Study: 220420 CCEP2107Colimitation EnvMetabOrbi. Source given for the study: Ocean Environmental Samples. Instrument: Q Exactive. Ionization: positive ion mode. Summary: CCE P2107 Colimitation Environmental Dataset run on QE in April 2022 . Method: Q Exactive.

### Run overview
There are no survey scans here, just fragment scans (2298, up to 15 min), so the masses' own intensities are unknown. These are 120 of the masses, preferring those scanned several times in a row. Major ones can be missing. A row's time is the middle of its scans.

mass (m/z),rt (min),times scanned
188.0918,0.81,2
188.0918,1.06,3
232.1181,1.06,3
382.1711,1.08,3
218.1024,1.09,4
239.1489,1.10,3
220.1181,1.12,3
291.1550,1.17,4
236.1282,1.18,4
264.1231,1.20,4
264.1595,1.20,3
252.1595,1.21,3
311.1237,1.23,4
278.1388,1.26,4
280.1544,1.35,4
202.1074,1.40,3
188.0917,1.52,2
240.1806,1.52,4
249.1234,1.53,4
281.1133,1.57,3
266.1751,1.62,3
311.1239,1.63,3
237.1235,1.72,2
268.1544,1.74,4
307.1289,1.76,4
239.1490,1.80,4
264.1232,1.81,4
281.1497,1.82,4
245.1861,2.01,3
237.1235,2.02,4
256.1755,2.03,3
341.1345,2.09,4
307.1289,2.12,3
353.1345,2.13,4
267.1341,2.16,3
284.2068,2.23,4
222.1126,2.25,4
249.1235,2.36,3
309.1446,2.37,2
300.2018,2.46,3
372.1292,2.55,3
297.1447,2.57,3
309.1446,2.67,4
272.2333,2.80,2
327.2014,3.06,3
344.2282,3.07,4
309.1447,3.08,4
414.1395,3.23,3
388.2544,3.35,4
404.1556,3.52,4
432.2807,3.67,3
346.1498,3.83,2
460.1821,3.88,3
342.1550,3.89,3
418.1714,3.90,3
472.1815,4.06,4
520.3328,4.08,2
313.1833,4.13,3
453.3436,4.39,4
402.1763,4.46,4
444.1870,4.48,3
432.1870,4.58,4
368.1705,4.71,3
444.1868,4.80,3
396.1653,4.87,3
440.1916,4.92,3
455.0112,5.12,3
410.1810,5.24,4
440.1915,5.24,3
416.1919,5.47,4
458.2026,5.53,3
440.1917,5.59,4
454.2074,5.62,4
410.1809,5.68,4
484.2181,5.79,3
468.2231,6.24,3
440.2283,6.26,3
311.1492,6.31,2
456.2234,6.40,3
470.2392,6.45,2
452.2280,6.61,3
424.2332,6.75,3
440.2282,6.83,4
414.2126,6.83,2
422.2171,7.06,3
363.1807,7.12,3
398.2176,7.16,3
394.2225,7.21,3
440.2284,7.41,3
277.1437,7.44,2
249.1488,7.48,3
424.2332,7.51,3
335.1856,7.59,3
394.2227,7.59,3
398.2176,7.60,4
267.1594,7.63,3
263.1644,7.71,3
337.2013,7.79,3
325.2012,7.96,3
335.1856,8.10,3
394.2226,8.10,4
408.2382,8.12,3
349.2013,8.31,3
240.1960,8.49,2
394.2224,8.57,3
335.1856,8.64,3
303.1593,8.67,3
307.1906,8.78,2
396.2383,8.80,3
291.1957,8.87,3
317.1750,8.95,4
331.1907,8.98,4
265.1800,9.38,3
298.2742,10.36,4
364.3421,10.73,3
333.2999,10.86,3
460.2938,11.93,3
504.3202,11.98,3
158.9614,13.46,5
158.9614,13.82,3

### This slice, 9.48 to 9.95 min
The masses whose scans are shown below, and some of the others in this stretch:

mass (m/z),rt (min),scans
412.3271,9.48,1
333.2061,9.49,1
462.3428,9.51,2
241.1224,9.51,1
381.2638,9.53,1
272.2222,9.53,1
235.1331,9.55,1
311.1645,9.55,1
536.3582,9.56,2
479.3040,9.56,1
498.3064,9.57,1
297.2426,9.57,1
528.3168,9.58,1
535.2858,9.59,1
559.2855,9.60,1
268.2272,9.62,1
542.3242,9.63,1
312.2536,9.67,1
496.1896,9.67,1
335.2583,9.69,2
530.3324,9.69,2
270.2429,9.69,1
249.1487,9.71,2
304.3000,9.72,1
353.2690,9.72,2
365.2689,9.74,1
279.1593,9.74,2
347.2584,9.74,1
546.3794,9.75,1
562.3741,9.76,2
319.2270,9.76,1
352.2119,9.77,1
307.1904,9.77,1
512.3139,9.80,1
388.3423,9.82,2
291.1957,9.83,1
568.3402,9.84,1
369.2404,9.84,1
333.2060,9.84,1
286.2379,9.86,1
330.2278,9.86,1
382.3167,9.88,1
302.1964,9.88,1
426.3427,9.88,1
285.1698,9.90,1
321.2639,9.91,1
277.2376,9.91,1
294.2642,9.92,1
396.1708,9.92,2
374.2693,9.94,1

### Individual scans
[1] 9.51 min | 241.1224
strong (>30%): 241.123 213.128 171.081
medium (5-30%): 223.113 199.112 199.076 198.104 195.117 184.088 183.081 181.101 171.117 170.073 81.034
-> Composition C16H17O2+; not identified further. Confidence 1.00.
Assigned peaks:
  81.034 C5H5O+
  170.073 C12H10O+•
  171.081 C12H11O+
  171.117 C13H15+
  181.101 C14H13+
  183.081 C13H11O+
  195.117 C15H15+
  198.104 C14H14O+•
  199.076 C13H11O2+
  199.112 C14H15O+
  213.128 C15H17O+
  223.113 C16H15O+
  241.123 C16H17O2+ precursor

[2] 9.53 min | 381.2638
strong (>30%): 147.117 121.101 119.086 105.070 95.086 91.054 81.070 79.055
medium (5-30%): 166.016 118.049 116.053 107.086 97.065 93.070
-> C22H37O5+; most likely C22H36O5 as [M+H]+. No structure assigned. Confidence 0.77.
Assigned peaks:
  79.055 C6H7+
  81.070 C6H9+
  91.054 C7H7+
  93.070 C7H9+
  95.086 C7H11+
  97.065 C6H9O+
  105.070 C8H9+
  107.086 C8H11+
  119.086 C9H11+
  147.117 C11H15+

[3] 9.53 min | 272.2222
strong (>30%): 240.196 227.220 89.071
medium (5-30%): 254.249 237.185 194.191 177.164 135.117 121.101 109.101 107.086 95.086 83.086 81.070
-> Composition C15H30NO3+; not identified further. Confidence 1.00.
Assigned peaks:
  81.070 C6H9+
  83.086 C6H11+
  95.086 C7H11+
  107.086 C8H11+
  109.101 C8H13+
  135.117 C10H15+
  177.164 C13H21+
  194.191 C13H24N+
  237.185 C15H25O2+
  240.196 C14H26NO2+

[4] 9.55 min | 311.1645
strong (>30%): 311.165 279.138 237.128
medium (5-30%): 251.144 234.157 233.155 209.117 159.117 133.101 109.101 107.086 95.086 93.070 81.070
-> Composition C20H23O3+; not identified further. Confidence 1.00.
Assigned peaks:
  81.070 C6H9+
  93.070 C7H9+
  95.086 C7H11+
  107.086 C8H11+
  109.101 C8H13+
  159.117 C12H15+
  209.117 C12H17O3+
  237.128 C17H17O+
  251.144 C18H19O+
  279.138 C19H19O2+
  311.165 C20H23O3+ precursor

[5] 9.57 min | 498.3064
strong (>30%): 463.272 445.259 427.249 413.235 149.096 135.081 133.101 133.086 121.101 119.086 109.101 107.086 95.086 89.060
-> C26H44NO8+; most likely C26H40O8 as [M+NH4]+. No structure assigned. Confidence 0.95.
Assigned peaks:
  89.060 C4H9O2+
  95.086 C7H11+
  107.086 C8H11+
  109.101 C8H13+
  119.086 C9H11+
  135.081 C9H11O+
  149.096 C10H13O+
  427.249 C26H35O5+
  445.259 C26H37O6+

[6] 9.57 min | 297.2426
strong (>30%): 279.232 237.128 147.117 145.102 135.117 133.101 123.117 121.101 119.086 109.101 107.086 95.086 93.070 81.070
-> A weak lead: FA 18:2;O, C18H32O3, [M+H]+. Confidence 0.52.
Assigned peaks:
  81.070 C6H9+
  93.070 C7H9+
  95.086 C7H11+
  107.086 C8H11+
  109.101 C8H13+
  119.086 C9H11+
  123.117 C9H15+
  135.117 C10H15+
  145.102 C11H13+
  147.117 C11H15+
  279.232 C18H31O2+

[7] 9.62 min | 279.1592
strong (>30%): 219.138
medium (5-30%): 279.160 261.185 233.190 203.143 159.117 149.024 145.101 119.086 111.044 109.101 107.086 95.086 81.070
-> Composition C16H23O4+; not identified further. Confidence 1.00.
Assigned peaks:
  81.070 C6H9+
  95.086 C7H11+
  107.086 C8H11+
  109.101 C8H13+
  111.044 C6H7O2+
  119.086 C9H11+
  145.101 C11H13+
  149.024 C8H5O3+
  159.117 C12H15+
  203.143 C14H19O+
  219.138 C14H19O2+
  279.160 C16H23O4+ precursor

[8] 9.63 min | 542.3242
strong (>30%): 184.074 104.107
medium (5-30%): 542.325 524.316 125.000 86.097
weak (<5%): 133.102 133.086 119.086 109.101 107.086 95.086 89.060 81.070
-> Fragments are those of a lysophosphatidylcholine. Mass fits LPC 20:5, C28H48NO7P, as [M+H]+.
Assigned peaks:
  86.097 C5H12N+
  104.107 C5H14NO+
  125.000 C2H6O4P+
  184.074 C5H15NO4P+
  524.316 C28H47NO6P+
  542.325 C28H49NO7P+ precursor

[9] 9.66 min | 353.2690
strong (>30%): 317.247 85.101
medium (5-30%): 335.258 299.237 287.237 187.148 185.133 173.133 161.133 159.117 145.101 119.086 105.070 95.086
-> C21H37O4+; most likely C21H36O4 as [M+H]+. No structure assigned. Confidence 0.88.
Assigned peaks:
  85.101 C6H13+
  95.086 C7H11+
  105.070 C8H9+
  119.086 C9H11+
  145.101 C11H13+
  159.117 C12H15+
  161.133 C12H17+
  173.133 C13H17+
  185.133 C14H17+
  187.148 C14H19+
  287.237 C20H31O+
  299.237 C21H31O+
  317.247 C21H33O2+
  335.258 C21H35O3+

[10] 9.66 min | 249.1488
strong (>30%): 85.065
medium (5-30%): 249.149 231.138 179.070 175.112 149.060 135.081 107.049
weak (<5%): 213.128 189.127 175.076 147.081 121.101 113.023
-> Composition C15H21O3+; not identified further. Confidence 1.00.
Assigned peaks:
  85.065 C5H9O+
  107.049 C7H7O+
  135.081 C9H11O+
  149.060 C9H9O2+
  175.112 C12H15O+
  179.070 C10H11O3+
  231.138 C15H19O2+
  249.149 C15H21O3+ precursor

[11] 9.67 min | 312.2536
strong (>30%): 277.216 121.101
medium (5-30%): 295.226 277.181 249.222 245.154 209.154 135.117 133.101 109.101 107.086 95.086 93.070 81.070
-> Composition C18H34NO3+; not identified further. Confidence 1.00.
Assigned peaks:
  81.070 C6H9+
  93.070 C7H9+
  95.086 C7H11+
  107.086 C8H11+
  109.101 C8H13+
  135.117 C10H15+
  209.154 C13H21O2+
  249.222 C17H29O+
  277.216 C18H29O2+
  295.226 C18H31O3+

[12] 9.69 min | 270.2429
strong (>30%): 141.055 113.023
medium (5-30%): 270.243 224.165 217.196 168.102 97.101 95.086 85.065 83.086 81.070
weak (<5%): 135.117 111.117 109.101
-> Best ion formula, uncertain: C16H32NO2+. Some main peaks are unassigned, so the spectrum may be mixed.

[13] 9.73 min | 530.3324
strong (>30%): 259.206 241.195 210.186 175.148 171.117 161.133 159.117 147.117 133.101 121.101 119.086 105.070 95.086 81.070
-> Composition C27H48NO9+; not identified further. Confidence 0.97.
Assigned peaks:
  81.070 C6H9+
  95.086 C7H11+
  105.070 C8H9+
  119.086 C9H11+
  147.117 C11H15+
  159.117 C12H15+
  161.133 C12H17+
  171.117 C13H15+
  175.148 C13H19+
  210.186 C13H24NO+
  241.195 C18H25+
  259.206 C18H27O+

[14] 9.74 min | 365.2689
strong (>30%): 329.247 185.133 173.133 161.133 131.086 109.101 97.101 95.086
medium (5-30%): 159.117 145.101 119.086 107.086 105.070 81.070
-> C22H37O4+; most likely C22H36O4 as [M+H]+. No structure assigned. Confidence 0.86.
Assigned peaks:
  81.070 C6H9+
  95.086 C7H11+
  97.101 C7H13+
  105.070 C8H9+
  107.086 C8H11+
  109.101 C8H13+
  119.086 C9H11+
  131.086 C10H11+
  145.101 C11H13+
  159.117 C12H15+
  161.133 C12H17+
  173.133 C13H17+
  185.133 C14H17+
  329.247 C22H33O2+

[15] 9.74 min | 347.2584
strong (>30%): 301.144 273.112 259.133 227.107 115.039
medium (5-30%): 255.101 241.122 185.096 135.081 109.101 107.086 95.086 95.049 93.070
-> Comes out with scan 14, and together they fit one molecule, C22H36O4, as [M+H]+ there and [M+H-H2O]+ here. So this ion is probably C22H35O3+.
Assigned peaks:
  93.070 C7H9+
  95.049 C6H7O+
  95.086 C7H11+
  107.086 C8H11+
  109.101 C8H13+
  115.039 C5H7O3+
  135.081 C9H11O+
  185.096 C13H13O+

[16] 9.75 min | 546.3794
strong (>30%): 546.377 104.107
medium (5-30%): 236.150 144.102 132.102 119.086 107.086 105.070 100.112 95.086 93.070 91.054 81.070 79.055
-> Level 3: LDGTS 22:6 | C32H51NO6 | [M+H]+.
Assigned peaks:
  79.055 C6H7+
  81.070 C6H9+
  91.054 C7H7+
  93.070 C7H9+
  95.086 C7H11+
  100.112 C6H14N+
  105.070 C8H9+
  107.086 C8H11+
  119.086 C9H11+
  132.102 C6H14NO2+
  144.102 C7H14NO2+
  236.150 C10H22NO5+
  546.377 C32H52NO6+ precursor

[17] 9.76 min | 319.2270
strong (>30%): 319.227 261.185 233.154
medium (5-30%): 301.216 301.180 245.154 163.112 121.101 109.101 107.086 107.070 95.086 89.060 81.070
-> Composition C20H31O3+; not identified further. Confidence 1.00.
Assigned peaks:
  81.070 C6H9+
  95.086 C7H11+
  107.070 C4H11O3+
  107.086 C8H11+
  109.101 C8H13+
  163.112 C11H15O+
  233.154 C15H21O2+
  245.154 C16H21O2+
  261.185 C17H25O2+
  301.216 C20H29O2+
  319.227 C20H31O3+ precursor

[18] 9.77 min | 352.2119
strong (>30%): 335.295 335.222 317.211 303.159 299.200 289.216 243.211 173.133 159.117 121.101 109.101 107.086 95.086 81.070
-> C19H30NO5+; most likely C19H26O5 as [M+NH4]+. No structure assigned. Confidence 0.91.
Assigned peaks:
  81.070 C6H9+
  95.086 C7H11+
  107.086 C8H11+
  109.101 C8H13+
  159.117 C12H15+
  173.133 C13H17+
  243.211 C18H27+
  303.159 C18H23O4+

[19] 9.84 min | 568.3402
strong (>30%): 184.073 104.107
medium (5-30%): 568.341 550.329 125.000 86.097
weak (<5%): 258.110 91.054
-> LPC 22:6, C30H50NO7P, [M+H]+; lysophosphatidylcholine by its class-specific fragments. Double-bond position and branching are not determined.
Assigned peaks:
  86.097 C5H12N+
  104.107 C5H14NO+
  125.000 C2H6O4P+
  184.073 C5H15NO4P+
  550.329 C30H49NO6P+
  568.341 C30H51NO7P+ precursor

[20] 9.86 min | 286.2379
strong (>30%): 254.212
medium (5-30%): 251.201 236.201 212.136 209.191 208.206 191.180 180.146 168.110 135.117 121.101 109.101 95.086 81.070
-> Composition C16H32NO3+; not identified further. Confidence 1.00.
Assigned peaks:
  81.070 C6H9+
  95.086 C7H11+
  109.101 C8H13+
  135.117 C10H15+
  191.180 C14H23+
  208.206 C14H26N+
  209.191 C14H25O+
  236.201 C15H26NO+
  251.201 C16H27O2+
  254.212 C15H28NO2+

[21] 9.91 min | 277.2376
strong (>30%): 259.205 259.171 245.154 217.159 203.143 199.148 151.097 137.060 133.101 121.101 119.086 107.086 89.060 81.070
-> Tentatively 2-[2-(2-nonoxyethoxy)ethoxy]ethanol, CCCCCCCCCOCCOCCOCCO or a related isomer (C15H32O4, [M+H]+).

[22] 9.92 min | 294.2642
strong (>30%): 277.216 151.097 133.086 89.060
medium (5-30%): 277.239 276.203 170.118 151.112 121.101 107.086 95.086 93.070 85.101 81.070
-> Elutes with scan 21, and the two masses fit one molecule, C15H32O4, as [M+H]+ there and [M+NH4]+ here. Tentatively 2-[2-(2-nonoxyethoxy)ethoxy]ethanol, CCCCCCCCCOCCOCCOCCO or a related isomer (C15H32O4, [M+NH4]+). Confidence 0.50.
Assigned peaks:
  81.070 C6H9+
  85.101 C6H13+
  93.070 C7H9+
  95.086 C7H11+
  107.086 C8H11+
  151.097 C6H15O4+
  151.112 C10H15O+
Structure candidates for C15H32O4 [M+NH4]+, most likely first:
  2-[2-(2-nonoxyethoxy)ethoxy]ethanol, CCCCCCCCCOCCOCCOCCO, p=0.22
  2-[2-(2-nonan-2-yloxyethoxy)ethoxy]ethanol, CCCCCCCC(C)OCCOCCOCCO, p=0.03
  not listed, p=0.75

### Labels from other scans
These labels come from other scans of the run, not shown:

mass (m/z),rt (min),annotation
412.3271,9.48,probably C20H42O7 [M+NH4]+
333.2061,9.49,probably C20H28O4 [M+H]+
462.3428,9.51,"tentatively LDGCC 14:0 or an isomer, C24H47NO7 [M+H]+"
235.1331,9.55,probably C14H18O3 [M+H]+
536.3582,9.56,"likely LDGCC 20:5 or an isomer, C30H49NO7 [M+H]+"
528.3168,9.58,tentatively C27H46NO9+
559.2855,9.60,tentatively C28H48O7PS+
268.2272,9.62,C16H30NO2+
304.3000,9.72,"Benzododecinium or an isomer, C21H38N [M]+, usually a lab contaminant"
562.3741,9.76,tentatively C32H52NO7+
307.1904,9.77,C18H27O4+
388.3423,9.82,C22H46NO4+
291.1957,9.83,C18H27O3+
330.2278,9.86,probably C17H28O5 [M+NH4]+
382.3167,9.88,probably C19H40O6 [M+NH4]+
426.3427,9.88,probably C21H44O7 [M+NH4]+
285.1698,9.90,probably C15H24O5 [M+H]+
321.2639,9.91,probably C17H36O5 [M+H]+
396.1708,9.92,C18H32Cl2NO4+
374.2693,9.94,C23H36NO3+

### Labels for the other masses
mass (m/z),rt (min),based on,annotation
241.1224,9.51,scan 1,C16H17O2+
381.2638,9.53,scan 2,probably C22H36O5 [M+H]+
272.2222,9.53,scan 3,C15H30NO3+
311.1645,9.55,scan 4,C20H23O3+
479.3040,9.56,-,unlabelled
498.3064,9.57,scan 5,probably C26H40O8 [M+NH4]+
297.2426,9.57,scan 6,"tentatively FA 18:2;O, C18H32O3 [M+H]+"
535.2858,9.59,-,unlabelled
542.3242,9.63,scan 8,"LPC 20:5, C28H48NO7P [M+H]+"
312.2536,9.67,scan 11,C18H34NO3+
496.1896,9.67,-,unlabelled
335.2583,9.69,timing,probably [M+H-H2O]+ of the molecule that gives 353.2690 (C21H36O4)
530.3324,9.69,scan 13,C27H48NO9+
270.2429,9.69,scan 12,tentatively C16H32NO2+ (the spectrum may be mixed)
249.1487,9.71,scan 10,C15H21O3+
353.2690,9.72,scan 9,probably C21H36O4 [M+H]+
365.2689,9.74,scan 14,probably C22H36O4 [M+H]+
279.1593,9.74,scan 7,C16H23O4+
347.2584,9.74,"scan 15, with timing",probably [M+H-H2O]+ of the molecule that gives 365.2689 (C22H36O4)
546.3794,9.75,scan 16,"LDGTS 22:6, C32H51NO6 [M+H]+"
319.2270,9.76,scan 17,C20H31O3+
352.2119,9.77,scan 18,probably C19H26O5 [M+NH4]+
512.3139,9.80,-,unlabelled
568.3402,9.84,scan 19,"LPC 22:6, C30H50NO7P [M+H]+"
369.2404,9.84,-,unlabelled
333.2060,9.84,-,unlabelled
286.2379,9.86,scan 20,C16H32NO3+
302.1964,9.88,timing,probably [M+NH4]+ of the molecule that gives 285.1698 (C15H24O5)
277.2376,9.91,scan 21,"tentatively 2-[2-(2-nonoxyethoxy)ethoxy]ethanol or an isomer, C15H32O4 [M+H]+, usually a lab contaminant"
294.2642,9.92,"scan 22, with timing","probably [M+NH4]+ of the molecule that gives 277.2376 (tentatively 2-[2-(2-nonoxyethoxy)ethoxy]ethanol or an isomer), usually a lab contaminant"

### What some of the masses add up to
- At 9.72 min, 2 masses probably come from one molecule, C21H36O4: 353.2690 [M+H]+ and 335.2583 [M+H-H2O]+.
- At 9.74 min, 2 masses probably come from one molecule, C22H36O4: 365.2689 [M+H]+ and 347.2584 [M+H-H2O]+.
- At 9.90 min, 2 masses probably come from one molecule, C15H24O5: 285.1698 [M+H]+ and 302.1964 [M+NH4]+.
- At 9.91 min, 2 masses probably come from one molecule, tentatively 2-[2-(2-nonoxyethoxy)ethoxy]ethanol or an isomer (C15H32O4), usually a lab contaminant: 277.2376 [M+H]+ and 294.2642 [M+NH4]+.